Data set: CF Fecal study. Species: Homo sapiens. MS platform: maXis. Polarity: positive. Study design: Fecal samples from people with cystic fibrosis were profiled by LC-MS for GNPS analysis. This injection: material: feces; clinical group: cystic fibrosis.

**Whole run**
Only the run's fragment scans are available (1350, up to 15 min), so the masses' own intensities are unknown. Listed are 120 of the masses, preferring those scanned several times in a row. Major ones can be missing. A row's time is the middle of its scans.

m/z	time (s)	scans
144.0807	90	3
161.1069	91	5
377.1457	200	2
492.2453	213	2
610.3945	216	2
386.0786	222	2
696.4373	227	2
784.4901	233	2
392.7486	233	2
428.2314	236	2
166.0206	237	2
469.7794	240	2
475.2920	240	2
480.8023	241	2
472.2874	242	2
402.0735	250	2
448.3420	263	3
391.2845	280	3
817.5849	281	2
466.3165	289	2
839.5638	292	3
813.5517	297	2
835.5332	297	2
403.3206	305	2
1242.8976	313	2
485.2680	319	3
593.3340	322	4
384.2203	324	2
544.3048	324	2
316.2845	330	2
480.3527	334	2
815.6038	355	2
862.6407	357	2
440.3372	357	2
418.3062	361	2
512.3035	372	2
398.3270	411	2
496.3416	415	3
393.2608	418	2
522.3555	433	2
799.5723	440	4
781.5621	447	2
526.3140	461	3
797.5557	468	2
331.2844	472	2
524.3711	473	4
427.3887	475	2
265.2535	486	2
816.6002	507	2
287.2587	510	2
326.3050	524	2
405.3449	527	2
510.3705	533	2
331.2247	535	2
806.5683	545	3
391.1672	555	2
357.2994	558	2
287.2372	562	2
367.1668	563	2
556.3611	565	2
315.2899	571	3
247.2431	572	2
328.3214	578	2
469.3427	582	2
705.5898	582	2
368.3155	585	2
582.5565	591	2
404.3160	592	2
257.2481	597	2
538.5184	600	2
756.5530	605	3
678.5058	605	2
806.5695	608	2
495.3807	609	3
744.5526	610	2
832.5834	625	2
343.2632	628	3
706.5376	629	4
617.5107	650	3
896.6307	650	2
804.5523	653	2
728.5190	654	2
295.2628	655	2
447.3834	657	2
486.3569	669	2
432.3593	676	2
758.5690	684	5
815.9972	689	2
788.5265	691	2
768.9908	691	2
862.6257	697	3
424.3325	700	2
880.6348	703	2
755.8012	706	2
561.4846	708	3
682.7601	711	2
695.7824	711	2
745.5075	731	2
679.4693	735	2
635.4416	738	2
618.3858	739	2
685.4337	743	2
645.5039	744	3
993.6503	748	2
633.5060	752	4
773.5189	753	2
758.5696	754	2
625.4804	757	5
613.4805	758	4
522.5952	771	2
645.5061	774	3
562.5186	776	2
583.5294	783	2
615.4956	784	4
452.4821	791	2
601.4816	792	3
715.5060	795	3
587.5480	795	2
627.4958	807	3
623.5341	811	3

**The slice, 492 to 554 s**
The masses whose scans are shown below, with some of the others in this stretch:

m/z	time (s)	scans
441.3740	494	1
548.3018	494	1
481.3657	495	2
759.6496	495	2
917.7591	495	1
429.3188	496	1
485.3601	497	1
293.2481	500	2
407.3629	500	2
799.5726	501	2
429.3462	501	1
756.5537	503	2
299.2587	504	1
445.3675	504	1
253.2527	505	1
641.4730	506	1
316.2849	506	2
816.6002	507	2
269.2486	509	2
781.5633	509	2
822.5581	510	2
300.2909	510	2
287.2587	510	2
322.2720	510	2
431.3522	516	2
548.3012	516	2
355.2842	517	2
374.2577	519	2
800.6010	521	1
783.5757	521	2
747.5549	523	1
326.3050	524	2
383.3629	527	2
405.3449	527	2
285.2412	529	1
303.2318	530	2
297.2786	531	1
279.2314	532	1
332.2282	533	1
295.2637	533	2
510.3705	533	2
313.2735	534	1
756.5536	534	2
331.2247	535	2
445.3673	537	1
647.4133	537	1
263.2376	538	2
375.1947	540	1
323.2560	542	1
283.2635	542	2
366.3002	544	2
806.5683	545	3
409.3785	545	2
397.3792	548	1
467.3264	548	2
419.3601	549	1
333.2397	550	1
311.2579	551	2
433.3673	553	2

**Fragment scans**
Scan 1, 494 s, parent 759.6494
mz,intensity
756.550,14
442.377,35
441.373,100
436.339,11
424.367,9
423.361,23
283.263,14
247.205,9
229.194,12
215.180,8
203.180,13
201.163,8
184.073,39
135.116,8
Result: Low-mass fragments fit 135.116 C10H15+.

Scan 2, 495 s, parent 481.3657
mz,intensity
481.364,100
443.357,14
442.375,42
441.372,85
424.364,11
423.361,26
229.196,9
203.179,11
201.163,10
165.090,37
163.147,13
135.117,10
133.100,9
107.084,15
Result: Ion C30H50NaO3+, likely [M+Na]+ of C30H50O3; structure open. Confidence 0.82.
Peaks:
m/z 481.364 C30H50NaO3+ precursor
m/z 229.196 C17H25+
m/z 203.179 C15H23+
m/z 201.163 C15H21+
m/z 165.090 C10H13O2+
m/z 135.117 C10H15+

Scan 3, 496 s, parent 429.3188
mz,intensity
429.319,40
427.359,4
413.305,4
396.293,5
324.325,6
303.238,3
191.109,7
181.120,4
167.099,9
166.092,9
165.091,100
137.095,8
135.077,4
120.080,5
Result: Low-mass fragments fit 120.080 C8H10N+.

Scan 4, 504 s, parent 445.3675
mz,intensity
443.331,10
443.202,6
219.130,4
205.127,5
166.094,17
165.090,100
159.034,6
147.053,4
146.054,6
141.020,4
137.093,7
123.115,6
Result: Tentative composition C29H49O3+. The call may need more than this one scan. Confidence 0.70.
Structure candidates for C29H48O3 [M+H]+, most likely first:
Cc1c(C)c2c(c(C)c1O)C(=O)CC(C)(CCCC(C)CCCC(C)CCCC(C)C)O2, p=17%
CC(=CC(=O)c1c(C)c(O)c(C)c(C)c1O)CCCC(C)CCCC(C)CCCC(C)C, p=7%
Cc1c(C)c2c(c(C)c1O)CC(=O)C(C)(CCCC(C)CCCC(C)CCCC(C)C)O2, p=4%
Cc1c(C)c2c(c(C=O)c1O)CCC(C)(CCCC(C)CCCC(C)CCCC(C)C)O2, p=3%
Cc1c(O)c(C=O)c(C)c2c1CCC(C)(CCCC(C)CCCC(C)CCCC(C)C)O2, p=3%
something else, p=66%
Peaks:
m/z 165.090 C10H13O2+

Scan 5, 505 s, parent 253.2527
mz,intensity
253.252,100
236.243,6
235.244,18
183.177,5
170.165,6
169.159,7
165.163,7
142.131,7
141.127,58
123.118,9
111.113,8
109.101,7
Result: Tentative composition C17H33O+. The call may need more than this one scan. Confidence 0.78.
Peaks:
m/z 253.252 C17H33O+ precursor
m/z 169.159 C11H21O+
m/z 165.163 C12H21+
m/z 141.127 C9H17O+
m/z 123.118 C9H15+
m/z 109.101 C8H13+

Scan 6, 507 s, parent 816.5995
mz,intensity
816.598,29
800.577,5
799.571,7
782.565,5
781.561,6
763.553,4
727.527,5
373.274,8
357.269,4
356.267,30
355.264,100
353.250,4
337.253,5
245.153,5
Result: Ion C48H82NO9+, likely [M+NH4]+ of C48H78O9; structure open. Confidence 0.72.
Structure candidates for C48H78O9 [M+NH4]+, most likely first:
CC(CCC(=O)OC1CCC2(C)C(C1)CC(O)C1C2CC(O)C2(C)C(C(C)CCC(=O)O)CCC12)C1CCC2C3C(O)CC4CC(O)CCC4(C)C3CC(O)C12C, p=27%
CC(CCC(=O)OC(=O)CCC(C)C1CCC2C3C(O)CC4CC(O)CCC4(C)C3CC(O)C12C)C1CCC2C3C(O)CC4CC(O)CCC4(C)C3CC(O)C12C, p=9%
CC(CCC(=O)O)C1CCC2C3C(O)CC4CCCC(C5CC(O)CC6CC(O)C7C8CCC(C(C)CCC(=O)O)C8(C)C(O)CC7C65C)C4(C)C3CC(O)C12C, p=6%
something else, p=58%
Peaks:
m/z 816.598 C48H82NO9+ precursor
m/z 799.571 C48H79O9+
m/z 781.561 C48H77O8+
m/z 763.553 C48H75O7+
m/z 727.527 C48H71O5+
m/z 373.274 C24H37O3+
m/z 355.264 C24H35O2+
m/z 337.253 C24H33O+
m/z 245.153 C16H21O2+

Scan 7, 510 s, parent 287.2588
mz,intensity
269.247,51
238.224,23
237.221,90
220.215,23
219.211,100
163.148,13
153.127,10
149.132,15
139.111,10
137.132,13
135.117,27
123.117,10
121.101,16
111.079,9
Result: Ion C17H35O3+, likely [M+H]+ of C17H34O3; structure open. Confidence 0.99. Class: Fatty Acyls.
Structure candidates for C17H34O3 [M+H]+, most likely first:
methyl 9-hydroxyhexadecanoate, CCCCCCCC(O)CCCCCCCC(=O)OC, p=15%
methyl 10-hydroxyhexadecanoate, CCCCCCC(O)CCCCCCCCC(=O)OC, p=10%
methyl 11-hydroxyhexadecanoate, CCCCCC(O)CCCCCCCCCC(=O)OC, p=8%
Methyl 16-hydroxyhexadecanoate, COC(=O)CCCCCCCCCCCCCCCO, p=3%
methyl 8-hydroxyhexadecanoate, CCCCCCCCC(O)CCCCCCC(=O)OC, p=3%
something else, p=61%
Peaks:
m/z 269.247 C17H33O2+
m/z 237.221 C16H29O+
m/z 219.211 C16H27+
m/z 153.127 C10H17O+
m/z 149.132 C11H17+
m/z 139.111 C9H15O+
m/z 137.132 C10H17+
m/z 135.117 C10H15+
m/z 123.117 C9H15+
m/z 121.101 C9H13+

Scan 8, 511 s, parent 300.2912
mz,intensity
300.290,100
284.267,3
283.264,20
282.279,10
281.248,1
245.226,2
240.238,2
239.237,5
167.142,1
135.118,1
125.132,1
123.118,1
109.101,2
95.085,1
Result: [M+H]+ of C18H37NO2; a weak lead is Palmitoylethanolamide, CCCCCCCCCCCCCCCC(=O)NCCO or something close to it. Confidence 0.70.
Peaks:
m/z 283.264 C18H35O2+
m/z 282.279 C18H36NO+
m/z 239.237 C16H31O+
m/z 125.132 C9H17+
m/z 123.118 C9H15+
m/z 109.101 C8H13+
m/z 95.085 C7H11+

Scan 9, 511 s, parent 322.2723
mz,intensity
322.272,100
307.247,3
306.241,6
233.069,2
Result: Appears at about the same time as scan 8, and together they fit one molecule, C18H37NO2, as [M+H]+ there and [M+Na]+ here. [M+Na]+ of C18H37NO2; probably Palmitoylethanolamide, CCCCCCCCCCCCCCCC(=O)NCCO or a near isomer. Confidence 0.71. Class: Organonitrogen compounds. This ion alone may not settle the call.
Peaks:
m/z 322.272 C18H37NNaO2+ precursor
m/z 306.241 C17H33NNaO2+

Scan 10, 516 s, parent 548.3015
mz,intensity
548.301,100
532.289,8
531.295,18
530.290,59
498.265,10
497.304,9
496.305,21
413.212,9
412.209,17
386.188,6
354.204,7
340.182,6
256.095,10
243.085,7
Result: Mass differences fit H2O to 530.290. Tentative formulas, best first: C33H42NO6+ 0.85; C28H47NNaO6S+ 0.14. If C33H42NO6+: peaks explained: 530.290 C33H40NO5+, 498.265 C32H36NO4+, 412.209 C24H30NO5+, 354.204 C22H28NO3+, 256.095 C15H14NO3+, 243.085 C11H15O6+.

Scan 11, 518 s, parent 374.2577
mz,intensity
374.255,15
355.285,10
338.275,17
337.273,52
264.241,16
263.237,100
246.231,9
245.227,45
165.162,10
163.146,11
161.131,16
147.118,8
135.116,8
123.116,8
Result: Tentative composition C25H32N3+.

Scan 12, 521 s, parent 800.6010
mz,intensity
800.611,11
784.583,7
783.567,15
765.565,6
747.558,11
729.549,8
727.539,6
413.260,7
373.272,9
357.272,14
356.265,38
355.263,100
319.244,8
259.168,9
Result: [M+NH4]+ of C48H78O8; a weak lead is CC(CCC(=O)OC1CCC2(C)C(C1)CC(O)C1C2CC(O)C2(C)C(C(C)CCC(=O)O)CCC12)C1CCC2C3C(O)CC4CC(O)CCC4(C)C3CCC12C or something close to it. Confidence 0.51.
Peaks:
m/z 800.611 C48H82NO8+ precursor
m/z 765.565 C48H77O7+
m/z 747.558 C48H75O6+
m/z 373.272 C24H37O3+
m/z 355.263 C24H35O2+
m/z 259.168 C17H23O2+

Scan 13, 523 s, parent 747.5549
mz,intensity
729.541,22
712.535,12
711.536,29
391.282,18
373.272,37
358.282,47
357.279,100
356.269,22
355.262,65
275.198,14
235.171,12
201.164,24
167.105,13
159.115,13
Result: Comes out with scan 12, and the two masses fit one molecule, C48H78O8, as [M+NH4]+ there and [M+H-2H2O]+ here. Going by this scan only: [M+H-2H2O]+ of C48H78O8; a weak lead is CC(CCC(=O)O)C1CCC2C3C(O)CC4CC(OC(=O)CCC(C)C5CCC6C7C(O)CC8CC(O)CCC8(C)C7CC(O)C56C)CCC4(C)C3CCC12C or something close to it. Confidence 0.50. Class: Steroids and steroid derivatives.
Peaks:
m/z 729.541 C48H73O5+
m/z 711.536 C48H71O4+
m/z 391.282 C24H39O4+
m/z 373.272 C24H37O3+
m/z 357.279 C24H37O2+
m/z 356.269 C24H36O2+•
m/z 355.262 C24H35O2+
m/z 201.164 C15H21+

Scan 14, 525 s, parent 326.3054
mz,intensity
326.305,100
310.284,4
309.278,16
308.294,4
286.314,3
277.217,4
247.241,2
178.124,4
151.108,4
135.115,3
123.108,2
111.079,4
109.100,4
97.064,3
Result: Ion C20H40NO2+, likely [M+H]+ of C20H39NO2; structure open.

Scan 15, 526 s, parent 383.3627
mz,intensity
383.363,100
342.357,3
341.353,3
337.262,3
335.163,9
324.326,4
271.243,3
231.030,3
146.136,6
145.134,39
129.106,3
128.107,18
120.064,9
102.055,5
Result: Low-mass fragments fit 145.134 C7H17N2O+, 128.107 C7H14NO+, 102.055 C4H8NO2+. Tentative formulas, best first: C23H47N2O2+ 0.39.

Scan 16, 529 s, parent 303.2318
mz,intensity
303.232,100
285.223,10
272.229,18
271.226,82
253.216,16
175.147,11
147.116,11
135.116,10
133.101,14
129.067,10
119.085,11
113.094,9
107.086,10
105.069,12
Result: Composition C20H31O2+; not identified further.

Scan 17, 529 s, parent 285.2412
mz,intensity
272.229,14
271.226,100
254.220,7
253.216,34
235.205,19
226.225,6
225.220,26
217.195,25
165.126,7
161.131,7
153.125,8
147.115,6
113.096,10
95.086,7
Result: Ion C17H33O3+, likely [M+H]+ of C17H32O3; structure open. Confidence 0.82. Class: Fatty Acyls.
Peaks:
m/z 271.226 C16H31O3+
m/z 253.216 C16H29O2+
m/z 235.205 C16H27O+
m/z 225.220 C15H29O+
m/z 217.195 C16H25+
m/z 113.096 C7H13O+
m/z 95.086 C7H11+

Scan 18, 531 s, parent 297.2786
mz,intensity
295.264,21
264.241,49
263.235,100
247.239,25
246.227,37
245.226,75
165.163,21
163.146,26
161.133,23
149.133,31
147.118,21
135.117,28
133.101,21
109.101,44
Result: Ion C19H37O2+, likely [M+H]+ of C19H36O2; structure open. Confidence 0.90.
Peaks:
m/z 263.235 C18H31O+
m/z 245.226 C18H29+
m/z 165.163 C12H21+
m/z 161.133 C12H17+
m/z 149.133 C11H17+
m/z 147.118 C11H15+
m/z 135.117 C10H15+
m/z 133.101 C10H13+
m/z 109.101 C8H13+

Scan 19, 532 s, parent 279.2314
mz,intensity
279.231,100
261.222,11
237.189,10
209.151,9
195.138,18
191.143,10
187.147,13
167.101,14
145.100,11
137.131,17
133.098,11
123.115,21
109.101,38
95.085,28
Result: Tentative composition C18H31O2+. The call may need more than this one scan.

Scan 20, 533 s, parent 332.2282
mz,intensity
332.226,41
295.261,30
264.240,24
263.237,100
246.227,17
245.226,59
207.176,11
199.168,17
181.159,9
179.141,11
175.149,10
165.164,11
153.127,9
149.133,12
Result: No annotation.

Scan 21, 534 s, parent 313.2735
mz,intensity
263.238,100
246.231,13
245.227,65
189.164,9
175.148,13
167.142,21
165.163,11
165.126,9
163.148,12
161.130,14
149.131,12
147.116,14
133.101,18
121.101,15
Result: A weak lead: FA 18:1;O methyl ester, C19H36O3, [M+H]+. Confidence 0.64.
Peaks:
m/z 263.238 C18H31O+
m/z 245.227 C18H29+
m/z 167.142 C11H19O+
m/z 165.163 C12H21+
m/z 163.148 C12H19+
m/z 147.116 C11H15+
m/z 133.101 C10H13+
m/z 121.101 C9H13+

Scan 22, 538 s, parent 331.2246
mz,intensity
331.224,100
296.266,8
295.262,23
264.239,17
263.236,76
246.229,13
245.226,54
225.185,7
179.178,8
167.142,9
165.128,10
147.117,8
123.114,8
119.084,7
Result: Tentative composition C19H32NaO3+. This ion alone may not settle the call. Confidence 0.88.
Peaks:
m/z 331.224 C19H32NaO3+ precursor
m/z 263.236 C18H31O+
m/z 245.226 C18H29+
m/z 225.185 C14H25O2+
m/z 179.178 C13H23+
m/z 167.142 C11H19O+
m/z 165.128 C11H17O+
m/z 147.117 C11H15+

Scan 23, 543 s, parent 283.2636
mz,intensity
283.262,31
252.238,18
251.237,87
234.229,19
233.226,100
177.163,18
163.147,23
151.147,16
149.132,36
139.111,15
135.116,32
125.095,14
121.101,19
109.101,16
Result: A weak lead: FA 17:1 methyl ester, C18H34O2, [M+H]+. Confidence 0.53.
Peaks:
m/z 283.262 C18H35O2+ precursor
m/z 251.237 C17H31O+
m/z 233.226 C17H29+
m/z 151.147 C11H19+
m/z 149.132 C11H17+
m/z 139.111 C9H15O+
m/z 135.116 C10H15+
m/z 125.095 C8H13O+
m/z 121.101 C9H13+
m/z 109.101 C8H13+

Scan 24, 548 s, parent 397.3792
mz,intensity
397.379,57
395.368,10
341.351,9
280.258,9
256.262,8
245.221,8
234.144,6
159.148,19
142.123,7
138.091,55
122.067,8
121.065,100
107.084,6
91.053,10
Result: Tentative formulas, best first: C24H49N2O2+ 0.74. The first would be C24H48N2O2 as [M+H]+. If C24H49N2O2+: fragments: 341.351 C21H45N2O+, 256.262 C16H34NO+, 245.221 C13H29N2O2+, 159.148 C8H19N2O+, 142.123 C8H16NO+, 138.091 C8H12NO+, 121.065 C8H9O+.

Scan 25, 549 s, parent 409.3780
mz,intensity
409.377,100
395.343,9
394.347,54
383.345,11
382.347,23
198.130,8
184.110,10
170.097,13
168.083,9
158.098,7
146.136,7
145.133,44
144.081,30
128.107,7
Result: Low-mass fragments fit 170.097 C12H12N+, 144.081 C10H10N+, 128.107 C7H14NO+.

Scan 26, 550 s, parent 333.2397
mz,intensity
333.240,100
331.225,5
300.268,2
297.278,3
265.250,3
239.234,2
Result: Composition C19H34NaO3+; not identified further. This ion alone may not settle the call.

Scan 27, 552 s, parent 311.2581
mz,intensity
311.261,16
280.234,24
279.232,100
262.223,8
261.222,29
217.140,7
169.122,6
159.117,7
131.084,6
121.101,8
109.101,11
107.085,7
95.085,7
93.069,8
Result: A weak lead: FA 18:2;O methyl ester, C19H34O3, [M+H]+. Confidence 0.59.
Peaks:
m/z 311.261 C19H35O3+ precursor
m/z 279.232 C18H31O2+
m/z 261.222 C18H29O+
m/z 169.122 C10H17O2+
m/z 159.117 C12H15+
m/z 121.101 C9H13+
m/z 109.101 C8H13+
m/z 107.085 C8H11+
m/z 95.085 C7H11+
m/z 93.069 C7H9+

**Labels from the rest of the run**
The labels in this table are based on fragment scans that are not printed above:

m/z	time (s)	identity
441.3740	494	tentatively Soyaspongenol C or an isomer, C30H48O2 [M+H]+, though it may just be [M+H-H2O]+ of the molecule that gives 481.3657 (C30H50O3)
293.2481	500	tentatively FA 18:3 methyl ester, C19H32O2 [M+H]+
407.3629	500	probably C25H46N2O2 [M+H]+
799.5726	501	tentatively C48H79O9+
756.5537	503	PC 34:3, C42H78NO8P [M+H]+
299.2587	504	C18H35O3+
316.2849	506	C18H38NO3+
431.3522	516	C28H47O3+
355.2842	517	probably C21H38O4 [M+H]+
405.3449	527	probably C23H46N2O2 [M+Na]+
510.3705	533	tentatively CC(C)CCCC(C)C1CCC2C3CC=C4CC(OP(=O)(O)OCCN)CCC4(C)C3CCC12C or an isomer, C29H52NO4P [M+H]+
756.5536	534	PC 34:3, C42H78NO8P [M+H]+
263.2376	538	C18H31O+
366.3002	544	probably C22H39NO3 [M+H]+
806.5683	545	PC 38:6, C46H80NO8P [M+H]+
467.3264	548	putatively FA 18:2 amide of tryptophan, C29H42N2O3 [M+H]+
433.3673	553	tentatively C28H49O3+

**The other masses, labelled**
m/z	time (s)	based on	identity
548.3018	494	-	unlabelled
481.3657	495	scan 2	probably C30H50O3 [M+Na]+
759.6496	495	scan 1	unlabelled
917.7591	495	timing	probably [2M+H]+ of the molecule that gives 481.3657 (C30H50O3)
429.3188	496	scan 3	unlabelled
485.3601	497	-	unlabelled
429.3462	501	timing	probably [M+Na]+ of the molecule that gives 407.3629 (C25H46N2O2)
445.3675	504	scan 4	tentatively C29H49O3+
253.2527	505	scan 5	tentatively C17H33O+
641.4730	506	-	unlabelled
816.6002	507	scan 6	probably C48H78O9 [M+NH4]+
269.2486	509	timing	probably [M+H-H2O]+ of the molecule that gives 287.2587 (C17H34O3)
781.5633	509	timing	probably [M+H-H2O]+ of the molecule that gives 816.6002 (C48H78O9)
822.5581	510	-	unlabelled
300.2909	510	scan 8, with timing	probably [M+H]+ of the molecule that gives 322.2720 (likely Palmitoylethanolamide or an isomer)
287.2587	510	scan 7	probably C17H34O3 [M+H]+
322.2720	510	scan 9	likely Palmitoylethanolamide or an isomer, C18H37NO2 [M+Na]+
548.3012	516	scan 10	unlabelled
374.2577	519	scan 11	tentatively C25H32N3+
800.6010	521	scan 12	tentatively CC(CCC(=O)OC1CCC2(C)C(C1)CC(O)C1C2CC(O)C2(C)C(C(C)CCC(=O)O)CCC12)C1CCC2C3C(O)CC4CC(O)CCC4(C)C3CCC12C or an isomer, C48H78O8 [M+NH4]+
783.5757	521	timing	probably [M+H]+ of the molecule that gives 800.6010 (C48H78O8)
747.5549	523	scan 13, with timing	tentatively CC(CCC(=O)O)C1CCC2C3C(O)CC4CC(OC(=O)CCC(C)C5CCC6C7C(O)CC8CC(O)CCC8(C)C7CC(O)C56C)CCC4(C)C3CCC12C or an isomer, C48H78O8 [M+H-2H2O]+, though it may just be [M+H-2H2O]+ of the molecule that gives 800.6010 (C48H78O8)
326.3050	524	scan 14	probably C20H39NO2 [M+H]+
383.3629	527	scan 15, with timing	probably [M+H]+ of the molecule that gives 405.3449 (C23H46N2O2)
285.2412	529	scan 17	probably C17H32O3 [M+H]+
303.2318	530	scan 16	probably C20H31O2+
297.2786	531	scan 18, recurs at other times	probably C19H36O2 [M+H]+ (perhaps background, or a peak's tail)
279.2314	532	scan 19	tentatively C18H31O2+
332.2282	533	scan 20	unlabelled
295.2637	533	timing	probably [M+H-H2O]+ of the molecule that gives 313.2735 (tentatively FA 18:1;O methyl ester)
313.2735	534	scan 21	tentatively FA 18:1;O methyl ester, C19H36O3 [M+H]+
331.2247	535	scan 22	tentatively C19H32NaO3+
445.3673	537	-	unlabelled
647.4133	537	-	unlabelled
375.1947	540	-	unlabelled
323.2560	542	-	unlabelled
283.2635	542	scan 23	tentatively FA 17:1 methyl ester, C18H34O2 [M+H]+
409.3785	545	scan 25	unlabelled
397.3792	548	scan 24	unlabelled
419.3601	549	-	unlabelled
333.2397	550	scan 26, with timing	probably [M+Na]+ of the molecule that gives 311.2579 (tentatively FA 18:2;O methyl ester)
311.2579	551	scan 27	tentatively FA 18:2;O methyl ester, C19H34O3 [M+H]+

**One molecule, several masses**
- At 495 s, 2 masses probably come from one molecule, C30H50O3: 481.3657 [M+Na]+ and 917.7591 [2M+H]+.
- At 500 s, 2 masses probably come from one molecule, C25H46N2O2: 407.3629 [M+H]+ and 429.3462 [M+Na]+.
- At 507 s, 2 masses probably come from one molecule, C48H78O9: 816.6002 [M+NH4]+ and 781.5633 [M+H-H2O]+.
- At 510 s, 2 masses probably come from one molecule, likely Palmitoylethanolamide or an isomer (C18H37NO2): 322.2720 [M+Na]+ and 300.2909 [M+H]+.
- At 510 s, 2 masses probably come from one molecule, C17H34O3: 287.2587 [M+H]+ and 269.2486 [M+H-H2O]+.
- At 521 s, 2 masses probably come from one molecule, tentatively CC(CCC(=O)OC1CCC2(C)C(C1)CC(O)C1C2CC(O)C2(C)C(C(C)CCC(=O)O)CCC12)C1CCC2C3C(O)CC4CC(O)CCC4(C)C3CCC12C or an isomer (C48H78O8): 800.6010 [M+NH4]+ and 783.5757 [M+H]+.
- At 527 s, 2 masses probably come from one molecule, C23H46N2O2: 405.3449 [M+Na]+ and 383.3629 [M+H]+.
- At 534 s, 2 masses probably come from one molecule, tentatively FA 18:1;O methyl ester (C19H36O3): 313.2735 [M+H]+ and 295.2637 [M+H-H2O]+.
- At 551 s, 2 masses probably come from one molecule, tentatively FA 18:2;O methyl ester (C19H34O3): 311.2579 [M+H]+ and 333.2397 [M+Na]+.